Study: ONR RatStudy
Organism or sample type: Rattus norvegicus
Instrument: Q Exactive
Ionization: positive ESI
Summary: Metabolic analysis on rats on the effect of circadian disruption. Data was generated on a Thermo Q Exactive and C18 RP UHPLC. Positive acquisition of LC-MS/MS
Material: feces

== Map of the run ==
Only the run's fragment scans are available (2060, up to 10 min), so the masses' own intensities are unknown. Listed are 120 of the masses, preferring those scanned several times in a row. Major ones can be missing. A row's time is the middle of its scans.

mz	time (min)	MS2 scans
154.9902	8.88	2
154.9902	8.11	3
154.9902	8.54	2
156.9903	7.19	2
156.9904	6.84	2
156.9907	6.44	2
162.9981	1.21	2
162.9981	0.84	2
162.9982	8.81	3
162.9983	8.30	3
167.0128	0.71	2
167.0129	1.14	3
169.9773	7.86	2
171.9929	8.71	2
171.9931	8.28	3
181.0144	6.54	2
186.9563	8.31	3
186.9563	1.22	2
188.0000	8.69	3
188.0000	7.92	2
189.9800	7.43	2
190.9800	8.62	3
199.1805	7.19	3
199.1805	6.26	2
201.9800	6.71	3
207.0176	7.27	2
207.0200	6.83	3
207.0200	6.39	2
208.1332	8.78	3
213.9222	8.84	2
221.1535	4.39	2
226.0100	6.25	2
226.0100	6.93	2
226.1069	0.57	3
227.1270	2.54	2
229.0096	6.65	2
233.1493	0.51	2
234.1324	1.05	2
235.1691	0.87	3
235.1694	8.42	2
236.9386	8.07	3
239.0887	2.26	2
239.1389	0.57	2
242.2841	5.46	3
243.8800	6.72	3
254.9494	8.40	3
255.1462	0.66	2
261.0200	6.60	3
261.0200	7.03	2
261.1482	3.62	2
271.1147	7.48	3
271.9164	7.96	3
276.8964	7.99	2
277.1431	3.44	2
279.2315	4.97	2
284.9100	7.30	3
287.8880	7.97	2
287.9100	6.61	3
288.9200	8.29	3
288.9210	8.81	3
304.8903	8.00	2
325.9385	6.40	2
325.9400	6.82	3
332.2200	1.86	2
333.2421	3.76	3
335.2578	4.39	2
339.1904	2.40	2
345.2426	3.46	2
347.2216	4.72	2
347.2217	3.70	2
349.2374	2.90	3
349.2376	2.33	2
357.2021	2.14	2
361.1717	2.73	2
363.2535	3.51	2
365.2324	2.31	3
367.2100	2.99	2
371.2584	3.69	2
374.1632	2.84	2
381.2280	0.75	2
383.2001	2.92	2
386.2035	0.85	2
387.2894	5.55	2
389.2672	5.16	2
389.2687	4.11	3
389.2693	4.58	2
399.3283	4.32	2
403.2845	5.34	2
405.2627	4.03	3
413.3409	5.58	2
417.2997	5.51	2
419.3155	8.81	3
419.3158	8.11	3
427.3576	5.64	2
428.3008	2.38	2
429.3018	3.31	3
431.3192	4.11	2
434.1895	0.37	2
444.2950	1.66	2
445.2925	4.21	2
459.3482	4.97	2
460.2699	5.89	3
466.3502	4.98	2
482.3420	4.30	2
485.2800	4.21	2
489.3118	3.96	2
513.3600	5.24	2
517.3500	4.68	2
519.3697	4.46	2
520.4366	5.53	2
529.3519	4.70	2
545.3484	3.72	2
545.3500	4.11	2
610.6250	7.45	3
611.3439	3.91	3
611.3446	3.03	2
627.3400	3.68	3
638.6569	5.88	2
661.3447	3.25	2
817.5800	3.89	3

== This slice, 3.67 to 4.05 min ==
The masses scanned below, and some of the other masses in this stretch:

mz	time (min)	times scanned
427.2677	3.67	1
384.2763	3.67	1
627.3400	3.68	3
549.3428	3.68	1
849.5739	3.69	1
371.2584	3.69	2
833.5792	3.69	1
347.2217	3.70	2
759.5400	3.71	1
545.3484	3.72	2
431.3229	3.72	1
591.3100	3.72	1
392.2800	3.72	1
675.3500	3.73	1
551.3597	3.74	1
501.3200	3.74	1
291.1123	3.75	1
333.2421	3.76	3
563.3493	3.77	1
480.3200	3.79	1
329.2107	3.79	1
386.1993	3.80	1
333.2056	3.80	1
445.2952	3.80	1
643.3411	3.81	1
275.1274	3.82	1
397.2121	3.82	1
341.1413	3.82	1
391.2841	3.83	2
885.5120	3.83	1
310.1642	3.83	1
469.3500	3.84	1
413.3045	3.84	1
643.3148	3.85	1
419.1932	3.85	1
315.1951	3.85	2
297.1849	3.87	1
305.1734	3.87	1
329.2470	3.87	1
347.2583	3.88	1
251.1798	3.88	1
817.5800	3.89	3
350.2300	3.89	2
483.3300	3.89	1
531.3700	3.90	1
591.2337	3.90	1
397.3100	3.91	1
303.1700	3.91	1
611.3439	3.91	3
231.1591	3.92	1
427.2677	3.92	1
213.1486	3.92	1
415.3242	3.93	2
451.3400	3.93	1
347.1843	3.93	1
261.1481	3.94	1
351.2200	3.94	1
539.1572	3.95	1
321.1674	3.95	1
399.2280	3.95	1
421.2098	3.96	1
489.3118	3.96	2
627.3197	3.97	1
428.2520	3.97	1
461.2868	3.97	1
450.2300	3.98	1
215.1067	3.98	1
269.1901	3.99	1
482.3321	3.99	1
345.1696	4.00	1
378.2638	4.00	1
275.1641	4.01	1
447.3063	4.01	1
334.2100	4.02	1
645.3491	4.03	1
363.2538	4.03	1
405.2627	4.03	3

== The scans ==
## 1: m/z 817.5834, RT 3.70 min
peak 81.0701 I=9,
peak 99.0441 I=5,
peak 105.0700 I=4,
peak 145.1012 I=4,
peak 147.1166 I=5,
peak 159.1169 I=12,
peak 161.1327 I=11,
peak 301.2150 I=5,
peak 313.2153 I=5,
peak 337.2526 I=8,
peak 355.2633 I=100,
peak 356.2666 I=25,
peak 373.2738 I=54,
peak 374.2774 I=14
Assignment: Composition C48H81O10+; not identified further. Confidence 1.00. Likely class: Steroids and steroid derivatives.
Annotated peaks: 373.2738: C24H37O3+; 355.2633: C24H35O2+; 337.2526: C24H33O+; 313.2153: C21H29O2+; 301.2150: C20H29O2+; 161.1327: C12H17+; 159.1169: C12H15+; 147.1166: C11H15+; 145.1012: C11H13+; 105.0700: C8H9+; 99.0441: C5H7O2+; 81.0701: C6H9+

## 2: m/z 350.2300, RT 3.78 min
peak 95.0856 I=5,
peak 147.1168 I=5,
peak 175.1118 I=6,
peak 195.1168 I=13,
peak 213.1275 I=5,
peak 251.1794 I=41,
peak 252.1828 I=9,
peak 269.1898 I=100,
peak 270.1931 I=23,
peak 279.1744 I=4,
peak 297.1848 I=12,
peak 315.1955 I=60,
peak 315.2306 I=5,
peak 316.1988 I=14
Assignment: C20H32NO4+; most likely C20H28O4 as [M+NH4]+. No structure assigned. Confidence 0.98.
Annotated peaks: 315.1955: C20H27O3+ loss of H2O + NH3; 297.1848: C20H25O2+ loss of 2 H2O + NH3; 279.1744: C20H23O+; 269.1898: C19H25O+; 251.1794: C19H23+; 175.1118: C12H15O+; 147.1168: C11H15+; 95.0856: C7H11+

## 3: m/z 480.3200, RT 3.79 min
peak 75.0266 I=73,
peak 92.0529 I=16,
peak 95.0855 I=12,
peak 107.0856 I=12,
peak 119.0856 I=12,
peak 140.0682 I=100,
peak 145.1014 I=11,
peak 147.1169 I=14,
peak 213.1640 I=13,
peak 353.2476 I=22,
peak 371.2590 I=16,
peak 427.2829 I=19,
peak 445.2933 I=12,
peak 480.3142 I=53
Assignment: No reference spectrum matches. Formula: undetermined. Low-mass fragments fit 147.1169 C11H15+, 145.1014 C11H13+, 119.0856 C9H11+, 107.0856 C8H11+, 95.0855 C7H11+.

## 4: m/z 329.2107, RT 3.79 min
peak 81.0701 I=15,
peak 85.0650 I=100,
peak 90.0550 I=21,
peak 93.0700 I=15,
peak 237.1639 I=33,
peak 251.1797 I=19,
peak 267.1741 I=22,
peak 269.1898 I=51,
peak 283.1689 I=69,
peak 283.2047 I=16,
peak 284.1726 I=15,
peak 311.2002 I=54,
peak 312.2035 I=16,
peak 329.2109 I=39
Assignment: Composition C21H29O3+; not identified further. Confidence 0.99.
Annotated peaks: 329.2109: C21H29O3+ precursor; 311.2002: C21H27O2+ loss of H2O; 283.2047: C20H27O+ loss of CH2O2; 283.1689: C19H23O2+ loss of C2H6O; 269.1898: C19H25O+ loss of C2H4O2; 267.1741: C19H23O+ loss of C2H6O2; 251.1797: C19H23+ loss of C2H6O3; 237.1639: C18H21+ loss of C3H8O3; 93.0700: C7H9+; 85.0650: C5H9O+; 81.0701: C6H9+

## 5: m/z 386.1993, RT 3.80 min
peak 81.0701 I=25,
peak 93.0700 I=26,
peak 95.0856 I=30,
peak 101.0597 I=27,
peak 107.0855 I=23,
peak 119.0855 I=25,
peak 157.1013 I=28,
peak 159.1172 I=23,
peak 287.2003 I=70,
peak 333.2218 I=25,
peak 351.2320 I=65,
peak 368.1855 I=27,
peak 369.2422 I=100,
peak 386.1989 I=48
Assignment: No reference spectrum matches. Formula: undetermined. Low-mass fragments fit 159.1172 C12H15+, 157.1013 C12H13+, 119.0855 C9H11+, 107.0855 C8H11+, 95.0856 C7H11+, 93.0700 C7H9+, 81.0701 C6H9+.

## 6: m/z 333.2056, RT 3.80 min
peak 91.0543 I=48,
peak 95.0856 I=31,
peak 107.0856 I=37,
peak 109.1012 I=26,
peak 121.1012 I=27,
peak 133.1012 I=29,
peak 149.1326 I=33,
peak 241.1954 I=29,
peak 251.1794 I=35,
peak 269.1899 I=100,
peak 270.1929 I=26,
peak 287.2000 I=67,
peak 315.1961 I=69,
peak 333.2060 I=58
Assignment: C20H29O4+; most likely C20H28O4 as [M+H]+. No structure assigned. Confidence 0.82.
Annotated peaks: 333.2060: C20H29O4+ precursor; 315.1961: C20H27O3+ loss of H2O; 287.2000: C19H27O2+ loss of CH2O2; 269.1899: C19H25O+ loss of CH2O2 + H2O; 251.1794: C19H23+; 241.1954: C18H25+ loss of C2H4O4; 149.1326: C11H17+; 133.1012: C10H13+; 109.1012: C8H13+; 107.0856: C8H11+; 95.0856: C7H11+; 91.0543: C7H7+

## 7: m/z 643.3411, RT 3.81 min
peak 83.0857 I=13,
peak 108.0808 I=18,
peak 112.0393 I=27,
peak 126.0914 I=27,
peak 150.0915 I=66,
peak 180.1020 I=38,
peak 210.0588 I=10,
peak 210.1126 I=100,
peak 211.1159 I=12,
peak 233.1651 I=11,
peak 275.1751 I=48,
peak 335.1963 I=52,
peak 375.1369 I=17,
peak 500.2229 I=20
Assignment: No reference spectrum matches. Formula: undetermined. Low-mass fragments fit 112.0393 C5H6NO2+, 108.0808 C7H10N+, 83.0857 C6H11+.

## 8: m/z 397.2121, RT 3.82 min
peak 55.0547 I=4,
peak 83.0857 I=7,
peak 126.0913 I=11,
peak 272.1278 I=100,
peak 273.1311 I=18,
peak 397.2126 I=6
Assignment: Ion formula probably C23H29N2O4+. Confidence 0.67.
Annotated peaks: 397.2126: C23H29N2O4+ precursor; 272.1278: C16H18NO3+; 126.0913: C7H12NO+; 83.0857: C6H11+

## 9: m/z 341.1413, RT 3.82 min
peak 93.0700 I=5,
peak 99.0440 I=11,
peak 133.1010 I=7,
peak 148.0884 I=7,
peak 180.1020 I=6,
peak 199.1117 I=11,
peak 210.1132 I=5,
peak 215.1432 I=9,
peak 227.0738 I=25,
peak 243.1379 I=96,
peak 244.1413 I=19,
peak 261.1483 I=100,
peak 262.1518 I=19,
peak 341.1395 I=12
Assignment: Ion formula probably C17H25O5S+. Another ion of the same compound would help confirm this. Confidence 0.90.
Annotated peaks: 341.1395: C17H25O5S+ precursor; 261.1483: C16H21O3+ loss of CH4O2S; 243.1379: C16H19O2+; 227.0738: C11H15O3S+; 215.1432: C15H19O+; 199.1117: C14H15O+; 133.1010: C10H13+; 99.0440: C5H7O2+; 93.0700: C7H9+

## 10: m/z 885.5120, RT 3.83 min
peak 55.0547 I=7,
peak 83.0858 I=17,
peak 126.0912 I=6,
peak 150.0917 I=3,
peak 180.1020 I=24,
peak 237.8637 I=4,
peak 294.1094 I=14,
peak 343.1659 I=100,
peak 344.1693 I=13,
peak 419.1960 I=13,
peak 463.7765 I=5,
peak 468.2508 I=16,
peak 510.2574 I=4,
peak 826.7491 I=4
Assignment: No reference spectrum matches. Formula: undetermined. Low-mass fragments fit 83.0858 C6H11+, 55.0547 C4H7+.

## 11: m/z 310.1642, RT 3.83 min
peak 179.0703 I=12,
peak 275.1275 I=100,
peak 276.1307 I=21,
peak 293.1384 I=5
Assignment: Ion formula probably C16H24NO5+. Confidence 0.60.
Annotated peaks: 293.1384: C16H21O5+ loss of NH3; 275.1275: C16H19O4+ loss of H2O + NH3; 179.0703: C10H11O3+

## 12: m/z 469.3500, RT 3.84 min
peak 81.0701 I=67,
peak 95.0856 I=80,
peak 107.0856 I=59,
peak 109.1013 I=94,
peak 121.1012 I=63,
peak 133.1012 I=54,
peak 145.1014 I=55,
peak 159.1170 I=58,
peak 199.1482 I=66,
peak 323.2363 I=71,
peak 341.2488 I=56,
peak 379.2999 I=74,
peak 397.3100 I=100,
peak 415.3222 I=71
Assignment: C27H49O6+; most likely C27H48O6 as [M+H]+. No structure assigned. Confidence 0.88. Likely class: Steroids and steroid derivatives.
Annotated peaks: 415.3222: C27H43O3+ loss of 3 H2O; 397.3100: C27H41O2+; 379.2999: C27H39O+; 199.1482: C15H19+; 159.1170: C12H15+; 145.1014: C11H13+; 133.1012: C10H13+; 109.1013: C8H13+; 107.0856: C8H11+; 95.0856: C7H11+; 81.0701: C6H9+

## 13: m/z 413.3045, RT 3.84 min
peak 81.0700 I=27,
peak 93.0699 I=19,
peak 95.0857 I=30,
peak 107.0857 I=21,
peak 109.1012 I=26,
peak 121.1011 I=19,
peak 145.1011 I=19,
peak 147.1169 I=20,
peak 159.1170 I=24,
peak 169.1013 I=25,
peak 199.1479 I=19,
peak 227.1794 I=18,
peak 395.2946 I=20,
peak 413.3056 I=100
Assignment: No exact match. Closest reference: Dehydroeburicoic acid, C=C(CCC(C(=O)O)C1CCC2(C)C3=CCC4C(C)(CCC(O)C4(C)C)C3=CCC12C)C(C)C ([M+H]+ 469.3676), shifted by -56.0626 (-C4H8). Ion C27H41O3+, neutral C27H40O3. Treat the relationship as a lead only.
Annotated peaks: 413.3056: C27H41O3+ precursor; 227.1794: C17H23+; 199.1479: C15H19+; 169.1013: C13H13+; 159.1170: C12H15+; 147.1169: C11H15+; 145.1011: C11H13+; 109.1012: C8H13+; 107.0857: C8H11+; 95.0857: C7H11+; 93.0699: C7H9+; 81.0700: C6H9+

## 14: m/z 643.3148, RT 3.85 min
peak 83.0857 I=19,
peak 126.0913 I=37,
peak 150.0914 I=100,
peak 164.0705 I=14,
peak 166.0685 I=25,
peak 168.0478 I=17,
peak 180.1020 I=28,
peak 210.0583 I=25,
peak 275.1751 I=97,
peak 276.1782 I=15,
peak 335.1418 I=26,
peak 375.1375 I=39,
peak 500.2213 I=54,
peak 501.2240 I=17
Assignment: C33H47N4O7S+; most likely C33H46N4O7S as [M+H]+. No structure assigned. Confidence 0.75.
Annotated peaks: 500.2213: C26H34N3O5S+; 375.1375: C19H23N2O4S+; 275.1751: C16H23N2O2+; 210.0583: C10H12NO2S+; 180.1020: C10H14NO2+; 168.0478: C8H10NOS+; 166.0685: C9H12NS+; 164.0705: C9H10NO2+; 150.0914: C9H12NO+; 126.0913: C7H12NO+; 83.0857: C6H11+

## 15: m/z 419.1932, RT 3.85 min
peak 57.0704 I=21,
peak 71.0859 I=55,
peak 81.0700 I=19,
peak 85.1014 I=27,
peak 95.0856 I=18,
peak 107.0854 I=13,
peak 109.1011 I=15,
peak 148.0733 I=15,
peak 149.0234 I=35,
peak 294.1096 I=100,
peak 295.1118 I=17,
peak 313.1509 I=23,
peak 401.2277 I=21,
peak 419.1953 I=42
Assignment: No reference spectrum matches. Formula: undetermined. Low-mass fragments fit 109.1011 C8H13+, 107.0854 C8H11+, 95.0856 C7H11+, 85.1014 C6H13+, 81.0700 C6H9+, 71.0859 C5H11+, 57.0704 C4H9+.

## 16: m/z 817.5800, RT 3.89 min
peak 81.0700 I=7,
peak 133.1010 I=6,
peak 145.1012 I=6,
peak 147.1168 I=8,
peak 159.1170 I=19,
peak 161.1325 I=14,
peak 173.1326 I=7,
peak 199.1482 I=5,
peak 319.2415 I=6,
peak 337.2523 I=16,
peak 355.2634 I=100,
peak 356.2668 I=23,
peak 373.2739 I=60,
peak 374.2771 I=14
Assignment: Composition C48H81O10+; not identified further. Confidence 1.00. Likely class: Steroids and steroid derivatives.
Annotated peaks: 373.2739: C24H37O3+; 355.2634: C24H35O2+; 337.2523: C24H33O+; 319.2415: C24H31+; 199.1482: C15H19+; 173.1326: C13H17+; 161.1325: C12H17+; 159.1170: C12H15+; 147.1168: C11H15+; 145.1012: C11H13+; 133.1010: C10H13+; 81.0700: C6H9+

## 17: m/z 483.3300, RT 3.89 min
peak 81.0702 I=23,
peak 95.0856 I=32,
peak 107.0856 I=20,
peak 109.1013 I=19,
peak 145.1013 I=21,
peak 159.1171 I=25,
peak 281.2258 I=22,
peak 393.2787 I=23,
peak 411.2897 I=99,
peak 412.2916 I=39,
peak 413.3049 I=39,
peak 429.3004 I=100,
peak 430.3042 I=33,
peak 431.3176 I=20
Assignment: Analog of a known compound (CC(CCC(O)CCO)C1CCC2C3C(O)CC4CC(O)CCC4(C)C3CC(O)C12C); mass difference +43.9898, +CO2. So [M+H]+ of C27H46O7. The link is tentative.
Annotated peaks: 429.3004: C27H41O4+ loss of 3 H2O; 411.2897: C27H39O3+; 393.2787: C27H37O2+; 159.1171: C12H15+; 145.1013: C11H13+; 109.1013: C8H13+; 107.0856: C8H11+; 95.0856: C7H11+

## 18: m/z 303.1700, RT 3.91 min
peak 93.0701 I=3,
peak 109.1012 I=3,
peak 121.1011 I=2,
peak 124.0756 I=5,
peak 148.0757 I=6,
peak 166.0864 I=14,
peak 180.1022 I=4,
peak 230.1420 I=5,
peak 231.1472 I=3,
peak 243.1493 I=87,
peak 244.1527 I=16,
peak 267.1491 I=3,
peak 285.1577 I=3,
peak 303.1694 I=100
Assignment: Composition C17H23N2O3+; not identified further. Confidence 0.99. Likely class: Tetrapyrroles and derivatives.
Annotated peaks: 303.1694: C17H23N2O3+ precursor; 243.1493: C15H19N2O+ loss of C2H4O2; 180.1022: C10H14NO2+; 166.0864: C9H12NO2+; 148.0757: C9H10NO+; 124.0756: C7H10NO+

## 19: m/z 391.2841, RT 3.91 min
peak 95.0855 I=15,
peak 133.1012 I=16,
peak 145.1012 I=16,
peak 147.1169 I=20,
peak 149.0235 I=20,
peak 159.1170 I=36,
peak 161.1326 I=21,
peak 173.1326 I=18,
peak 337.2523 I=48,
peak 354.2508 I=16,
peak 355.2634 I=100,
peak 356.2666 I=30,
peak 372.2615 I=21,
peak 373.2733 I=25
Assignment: C24H39O4+; most likely C24H38O4 as [M+H]+. No structure assigned. Confidence 0.81. Likely class: Steroids and steroid derivatives.
Candidates for C24H38O4 [M+H]+, with the chance of each: 3beta,6beta-Dihydroxychol-4-en-24-oic Acid, CC(CCC(=O)O)C1CCC2C3CC(O)C4=CC(O)CCC4(C)C3CCC12C, p=6%; 3beta,7beta-Dihydroxychol-5-en-24-oic Acid, CC(CCC(=O)O)C1CCC2C3C(O)C=C4CC(O)CCC4(C)C3CCC12C, p=6%; none of these, p=88%
Annotated peaks: 373.2733: C24H37O3+ loss of H2O; 355.2634: C24H35O2+ loss of 2 H2O; 337.2523: C24H33O+ loss of 3 H2O; 173.1326: C13H17+; 161.1326: C12H17+; 159.1170: C12H15+; 149.0235: C8H5O3+; 147.1169: C11H15+; 145.1012: C11H13+; 133.1012: C10H13+; 95.0855: C7H11+

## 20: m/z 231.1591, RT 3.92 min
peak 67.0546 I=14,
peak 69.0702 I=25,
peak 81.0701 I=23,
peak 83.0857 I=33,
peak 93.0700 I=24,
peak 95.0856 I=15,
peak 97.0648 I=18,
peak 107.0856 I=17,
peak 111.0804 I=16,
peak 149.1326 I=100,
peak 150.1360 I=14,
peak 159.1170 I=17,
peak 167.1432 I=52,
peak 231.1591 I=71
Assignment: C12H23O4+; most likely C12H22O4 as [M+H]+. No structure assigned. Confidence 0.98.
Candidates for C12H22O4 [M+H]+, with the chance of each: Dodecanedioic acid, O=C(O)CCCCCCCCCCC(=O)O, p=40%; none of these, p=60%
Annotated peaks: 231.1591: C12H23O4+ precursor; 167.1432: C11H19O+ loss of CH2O2 + H2O; 159.1170: C12H15+; 149.1326: C11H17+; 111.0804: C7H11O+; 107.0856: C8H11+; 97.0648: C6H9O+; 95.0856: C7H11+; 93.0700: C7H9+; 83.0857: C6H11+; 81.0701: C6H9+; 69.0702: C5H9+; 67.0546: C5H7+

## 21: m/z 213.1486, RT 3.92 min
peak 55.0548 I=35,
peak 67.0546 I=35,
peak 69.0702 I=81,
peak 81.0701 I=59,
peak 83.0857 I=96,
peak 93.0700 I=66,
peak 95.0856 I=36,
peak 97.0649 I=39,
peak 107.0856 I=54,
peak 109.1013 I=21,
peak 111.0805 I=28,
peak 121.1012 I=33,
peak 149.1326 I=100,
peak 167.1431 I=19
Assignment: Elutes with scan 20, and together they fit one molecule, C12H22O4, as [M+H]+ there and [M+H-H2O]+ here. [M+H-H2O]+, C12H22O4, O=C(O)CCCCCCCCCCC(=O)O, Dodecanedioic acid [level 2] Chain isomers are possible.
Annotated peaks: 167.1431: C11H19O+ loss of CH2O2; 149.1326: C11H17+ loss of CH2O2 + H2O; 111.0805: C7H11O+; 109.1013: C8H13+; 107.0856: C8H11+; 97.0649: C6H9O+; 95.0856: C7H11+; 93.0700: C7H9+; 83.0857: C6H11+; 81.0701: C6H9+; 69.0702: C5H9+; 67.0546: C5H7+; 55.0548: C4H7+

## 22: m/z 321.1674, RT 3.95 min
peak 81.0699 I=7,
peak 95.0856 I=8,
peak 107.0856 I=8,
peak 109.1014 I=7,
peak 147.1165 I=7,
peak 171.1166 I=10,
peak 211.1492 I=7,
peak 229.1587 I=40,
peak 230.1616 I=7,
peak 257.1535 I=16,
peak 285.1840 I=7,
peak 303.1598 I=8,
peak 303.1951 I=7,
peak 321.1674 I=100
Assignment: C18H25O5+; most likely C18H24O5 as [M+H]+. No structure assigned. Confidence 0.92.
Annotated peaks: 321.1674: C18H25O5+ precursor; 303.1598: C18H23O4+ loss of H2O; 257.1535: C17H21O2+ loss of CH2O2 + H2O; 229.1587: C16H21O+ loss of C2H4O4; 211.1492: C16H19+; 171.1166: C13H15+; 147.1165: C11H15+; 109.1014: C8H13+; 107.0856: C8H11+; 95.0856: C7H11+; 81.0699: C6H9+

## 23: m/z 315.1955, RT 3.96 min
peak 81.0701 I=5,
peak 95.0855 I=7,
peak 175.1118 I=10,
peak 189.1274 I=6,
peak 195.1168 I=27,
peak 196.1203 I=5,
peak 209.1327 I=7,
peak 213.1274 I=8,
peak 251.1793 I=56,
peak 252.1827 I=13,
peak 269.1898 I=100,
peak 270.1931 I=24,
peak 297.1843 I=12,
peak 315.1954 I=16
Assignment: Composition C20H27O3+; not identified further. Confidence 1.00. Likely class: Prenol lipids.
Annotated peaks: 315.1954: C20H27O3+ precursor; 297.1843: C20H25O2+ loss of H2O; 269.1898: C19H25O+ loss of CH2O2; 251.1793: C19H23+ loss of CH2O2 + H2O; 213.1274: C15H17O+; 209.1327: C16H17+; 195.1168: C15H15+; 189.1274: C13H17O+; 175.1118: C12H15O+; 95.0855: C7H11+; 81.0701: C6H9+

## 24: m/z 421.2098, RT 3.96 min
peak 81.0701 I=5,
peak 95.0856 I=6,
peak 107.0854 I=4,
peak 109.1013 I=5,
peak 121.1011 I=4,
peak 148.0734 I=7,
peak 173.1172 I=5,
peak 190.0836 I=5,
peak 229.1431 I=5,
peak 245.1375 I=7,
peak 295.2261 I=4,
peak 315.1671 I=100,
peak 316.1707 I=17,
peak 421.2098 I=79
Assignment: Ion formula probably C23H30N2NaO4+. Confidence 0.76.
Annotated peaks: 421.2098: C23H30N2NaO4+ precursor; 315.1671: C16H24N2NaO3+; 229.1431: C12H21O4+; 190.0836: C9H13NNaO2+; 173.1172: C9H17O3+; 148.0734: C7H11NNaO+; 109.1013: C8H13+; 107.0854: C8H11+; 95.0856: C7H11+; 81.0701: C6H9+

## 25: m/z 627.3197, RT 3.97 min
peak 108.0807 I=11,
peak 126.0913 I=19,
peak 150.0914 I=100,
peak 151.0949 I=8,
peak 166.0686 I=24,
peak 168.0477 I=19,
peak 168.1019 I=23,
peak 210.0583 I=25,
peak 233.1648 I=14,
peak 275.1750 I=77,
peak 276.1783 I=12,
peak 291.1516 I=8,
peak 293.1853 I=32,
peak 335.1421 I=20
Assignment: Ion formula probably C33H47N4O6S+. Confidence 0.81.
Annotated peaks: 293.1853: C16H25N2O3+; 291.1516: C16H23N2OS+; 275.1750: C16H23N2O2+; 233.1648: C14H21N2O+; 210.0583: C10H12NO2S+; 168.1019: C9H14NO2+; 168.0477: C8H10NOS+; 166.0686: C9H12NS+; 150.0914: C9H12NO+; 126.0913: C7H12NO+; 108.0807: C7H10N+

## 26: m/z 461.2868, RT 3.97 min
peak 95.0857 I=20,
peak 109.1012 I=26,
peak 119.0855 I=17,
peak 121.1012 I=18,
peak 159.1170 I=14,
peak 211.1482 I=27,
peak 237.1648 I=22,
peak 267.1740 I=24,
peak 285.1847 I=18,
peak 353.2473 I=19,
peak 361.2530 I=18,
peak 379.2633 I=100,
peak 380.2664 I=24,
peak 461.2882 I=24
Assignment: Ion formula probably C27H41O6+. This scan alone may not settle the call. Confidence 0.69.
Annotated peaks: 461.2882: C27H41O6+ precursor; 379.2633: C26H35O2+; 361.2530: C26H33O+; 353.2473: C24H33O2+; 285.1847: C19H25O2+; 267.1740: C19H23O+; 237.1648: C18H21+; 211.1482: C16H19+; 159.1170: C12H15+; 119.0855: C9H11+; 109.1012: C8H13+; 95.0857: C7H11+

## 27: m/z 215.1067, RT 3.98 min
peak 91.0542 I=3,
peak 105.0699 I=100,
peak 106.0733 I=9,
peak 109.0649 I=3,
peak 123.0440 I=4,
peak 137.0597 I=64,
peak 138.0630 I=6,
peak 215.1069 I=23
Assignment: Tentatively Dihydropinosylvin, Oc1cc(O)cc(CCc2ccccc2)c1 or a related isomer (C14H14O2, [M+H]+). Confidence 0.51. Likely class: Stilbenes.
Annotated peaks: 215.1069: C14H15O2+ precursor; 137.0597: C8H9O2+ loss of C6H6; 123.0440: C7H7O2+ loss of C7H8; 105.0699: C8H9+

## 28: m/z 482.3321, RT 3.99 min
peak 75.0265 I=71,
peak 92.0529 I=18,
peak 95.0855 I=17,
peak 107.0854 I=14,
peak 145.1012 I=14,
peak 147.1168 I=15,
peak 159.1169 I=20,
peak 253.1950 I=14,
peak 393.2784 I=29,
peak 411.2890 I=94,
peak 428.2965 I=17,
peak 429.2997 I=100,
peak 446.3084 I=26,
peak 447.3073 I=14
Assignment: C27H48NO4S+; most likely C27H47NO4S as [M+H]+. No structure assigned. Confidence 0.92. Likely class: Steroids and steroid derivatives. This scan alone may not settle the call.
Candidates for C27H47NO4S [M+H]+, with the chance of each: CSCCNC(=O)CCC(C)C1CCC2C3C(O)CC4CC(O)CCC4(C)C3CC(O)C12C, p=40%; CSCCNC(=O)CCC(C)C1CCC2C3C(O)C(O)C4CC(O)CCC4(C)C3CCC12C, p=12%; none of these, p=48%
Annotated peaks: 446.3084: C27H44NO2S+ loss of 2 H2O; 428.2965: C27H42NOS+ loss of 3 H2O; 253.1950: C19H25+; 159.1169: C12H15+; 147.1168: C11H15+; 145.1012: C11H13+; 107.0854: C8H11+; 95.0855: C7H11+; 92.0529: C3H10NS+; 75.0265: C3H7S+

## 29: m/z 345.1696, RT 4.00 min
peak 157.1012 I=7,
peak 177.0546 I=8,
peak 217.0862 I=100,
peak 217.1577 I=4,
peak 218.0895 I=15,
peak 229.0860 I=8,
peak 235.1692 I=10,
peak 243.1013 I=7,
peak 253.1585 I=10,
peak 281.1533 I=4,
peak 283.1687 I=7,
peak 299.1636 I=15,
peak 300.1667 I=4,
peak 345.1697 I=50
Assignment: C20H25O5+; most likely C20H24O5 as [M+H]+. No structure assigned. Confidence 0.98. Likely class: Prenol lipids.
Candidates for C20H24O5 [M+H]+, with the chance of each: CC(C(=O)O)c1ccc2c(c1)C(=O)CC1C(C)(C(=O)O)CCCC21C (in silico), p=19%; CC1(C(=O)O)CCCC2(C)C3=C(CCC12)C(=O)C1=C(CC3)C(=O)OC1, p=5%; none of these, p=76%
Annotated peaks: 345.1697: C20H25O5+ precursor; 299.1636: C19H23O3+ loss of CH2O2; 283.1687: C19H23O2+ loss of CH2O3; 253.1585: C18H21O+ loss of C2H4O4; 243.1013: C15H15O3+; 229.0860: C14H13O3+; 217.0862: C13H13O3+; 177.0546: C10H9O3+; 157.1012: C12H13+

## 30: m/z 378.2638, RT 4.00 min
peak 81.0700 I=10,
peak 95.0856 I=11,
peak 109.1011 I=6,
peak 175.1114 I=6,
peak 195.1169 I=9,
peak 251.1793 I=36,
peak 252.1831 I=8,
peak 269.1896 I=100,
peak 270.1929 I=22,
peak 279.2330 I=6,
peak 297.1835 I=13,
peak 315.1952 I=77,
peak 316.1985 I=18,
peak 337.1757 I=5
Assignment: Composition C22H36NO4+; not identified further. Confidence 0.99. Likely class: Prenol lipids.
Annotated peaks: 315.1952: C20H27O3+; 297.1835: C20H25O2+; 279.2330: C18H31O2+ loss of C4H5NO2; 269.1896: C19H25O+; 251.1793: C19H23+; 195.1169: C15H15+; 175.1114: C12H15O+; 109.1011: C8H13+; 95.0856: C7H11+; 81.0700: C6H9+

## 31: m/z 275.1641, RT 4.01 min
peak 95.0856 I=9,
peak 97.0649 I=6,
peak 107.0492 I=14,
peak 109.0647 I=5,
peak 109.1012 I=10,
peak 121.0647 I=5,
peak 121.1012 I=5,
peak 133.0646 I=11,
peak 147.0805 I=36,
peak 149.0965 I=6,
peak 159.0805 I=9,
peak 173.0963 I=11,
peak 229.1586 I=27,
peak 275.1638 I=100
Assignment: [M+H]+ of C17H22O3; best candidate, uncertain: Podocarpic acid, CC1(C(=O)O)CCCC2(C)c3cc(O)ccc3CCC12. Confidence 0.54.
Candidates for C17H22O3 [M+H]+, with the chance of each: Podocarpic acid, CC1(C(=O)O)CCCC2(C)c3cc(O)ccc3CCC12, p=54%; 13-Hydroxy-8,11,13-podocarpatrien-18-oic acid, CC1(C(=O)O)CCCC2(C)c3ccc(O)cc3CCC12, p=16%; none of these, p=30%
Annotated peaks: 275.1638: C17H23O3+ precursor; 229.1586: C16H21O+ loss of CH2O2; 173.0963: C12H13O+; 159.0805: C11H11O+; 149.0965: C10H13O+; 147.0805: C10H11O+; 133.0646: C9H9O+; 121.0647: C8H9O+; 109.1012: C8H13+; 109.0647: C7H9O+; 107.0492: C7H7O+; 97.0649: C6H9O+; 95.0856: C7H11+

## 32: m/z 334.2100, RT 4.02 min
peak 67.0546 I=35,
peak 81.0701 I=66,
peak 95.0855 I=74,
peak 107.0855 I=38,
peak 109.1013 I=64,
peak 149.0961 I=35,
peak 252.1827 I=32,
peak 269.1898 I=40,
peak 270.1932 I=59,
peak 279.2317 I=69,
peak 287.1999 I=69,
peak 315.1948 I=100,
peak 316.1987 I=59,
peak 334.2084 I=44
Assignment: C20H29O4+; most likely C20H28O4 as [M+H]+. No structure assigned. What was isolated is the M+1 isotope of that ion. Confidence 0.86.

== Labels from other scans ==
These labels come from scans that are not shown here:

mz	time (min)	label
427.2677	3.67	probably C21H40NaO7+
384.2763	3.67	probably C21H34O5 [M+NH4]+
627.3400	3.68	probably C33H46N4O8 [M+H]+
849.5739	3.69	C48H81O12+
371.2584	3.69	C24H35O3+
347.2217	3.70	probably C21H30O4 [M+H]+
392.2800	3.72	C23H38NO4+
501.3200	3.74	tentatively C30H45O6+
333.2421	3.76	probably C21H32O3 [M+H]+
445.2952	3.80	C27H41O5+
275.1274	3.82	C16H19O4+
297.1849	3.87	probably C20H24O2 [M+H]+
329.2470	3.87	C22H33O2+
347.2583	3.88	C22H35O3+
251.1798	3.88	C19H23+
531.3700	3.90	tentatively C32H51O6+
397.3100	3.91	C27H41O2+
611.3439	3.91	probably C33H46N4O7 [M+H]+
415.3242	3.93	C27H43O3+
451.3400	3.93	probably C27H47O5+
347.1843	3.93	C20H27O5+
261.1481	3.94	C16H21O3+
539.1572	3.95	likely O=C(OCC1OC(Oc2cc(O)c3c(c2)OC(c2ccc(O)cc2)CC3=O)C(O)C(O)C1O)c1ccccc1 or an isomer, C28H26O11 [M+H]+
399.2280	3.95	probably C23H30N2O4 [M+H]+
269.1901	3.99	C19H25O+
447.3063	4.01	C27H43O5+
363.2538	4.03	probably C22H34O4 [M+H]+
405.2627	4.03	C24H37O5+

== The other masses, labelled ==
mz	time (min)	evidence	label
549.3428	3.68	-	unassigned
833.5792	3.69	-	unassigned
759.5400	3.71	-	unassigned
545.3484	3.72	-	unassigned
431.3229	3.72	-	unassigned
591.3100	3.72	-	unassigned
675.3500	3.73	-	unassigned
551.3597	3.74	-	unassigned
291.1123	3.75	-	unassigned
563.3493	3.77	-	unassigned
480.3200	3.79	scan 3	unassigned
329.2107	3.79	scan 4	C21H29O3+
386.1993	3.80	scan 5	unassigned
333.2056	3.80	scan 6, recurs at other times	probably C20H28O4 [M+H]+ (perhaps background, or a peak's tail)
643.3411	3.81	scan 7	unassigned
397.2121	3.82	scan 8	tentatively C23H29N2O4+
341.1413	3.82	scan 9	tentatively C17H25O5S+
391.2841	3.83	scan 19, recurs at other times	probably C24H38O4 [M+H]+ (perhaps background, or a peak's tail)
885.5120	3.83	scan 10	unassigned
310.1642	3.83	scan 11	tentatively C16H24NO5+
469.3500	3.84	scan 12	probably C27H48O6 [M+H]+
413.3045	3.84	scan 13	probably C27H40O3 [M+H]+
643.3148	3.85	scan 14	probably C33H46N4O7S [M+H]+
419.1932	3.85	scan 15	unassigned
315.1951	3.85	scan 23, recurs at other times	C20H27O3+ (perhaps background, or a peak's tail)
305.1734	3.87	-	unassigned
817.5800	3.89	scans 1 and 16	C48H81O10+
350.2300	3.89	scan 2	probably C20H28O4 [M+NH4]+
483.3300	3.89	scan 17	probably C27H46O7 [M+H]+
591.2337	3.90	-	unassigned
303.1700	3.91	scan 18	C17H23N2O3+
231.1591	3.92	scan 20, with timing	probably [M+H]+ of the molecule that gives 213.1486 (putatively Dodecanedioic acid or an isomer)
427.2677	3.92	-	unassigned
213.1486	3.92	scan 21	putatively Dodecanedioic acid or an isomer, C12H22O4 [M+H-H2O]+
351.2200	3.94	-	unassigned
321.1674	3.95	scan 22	probably C18H24O5 [M+H]+
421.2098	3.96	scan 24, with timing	probably [M+Na]+ of the molecule that gives 399.2280 (C23H30N2O4)
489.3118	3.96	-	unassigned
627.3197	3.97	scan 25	tentatively C33H47N4O6S+
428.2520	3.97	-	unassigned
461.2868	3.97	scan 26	tentatively C27H41O6+
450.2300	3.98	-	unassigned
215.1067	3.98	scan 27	tentatively Dihydropinosylvin or an isomer, C14H14O2 [M+H]+
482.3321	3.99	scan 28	probably C27H47NO4S [M+H]+
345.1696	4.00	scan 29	probably C20H24O5 [M+H]+
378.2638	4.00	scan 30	C22H36NO4+
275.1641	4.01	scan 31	tentatively Podocarpic acid, C17H22O3 [M+H]+
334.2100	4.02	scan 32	perhaps an isotope peak of C20H29O4+
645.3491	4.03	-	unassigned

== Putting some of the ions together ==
- At 3.92 min, 2 masses probably come from one molecule, putatively Dodecanedioic acid or an isomer (C12H22O4): 213.1486 [M+H-H2O]+ and 231.1591 [M+H]+.
- At 3.95 min, 2 masses probably come from one molecule, C23H30N2O4: 399.2280 [M+H]+ and 421.2098 [M+Na]+.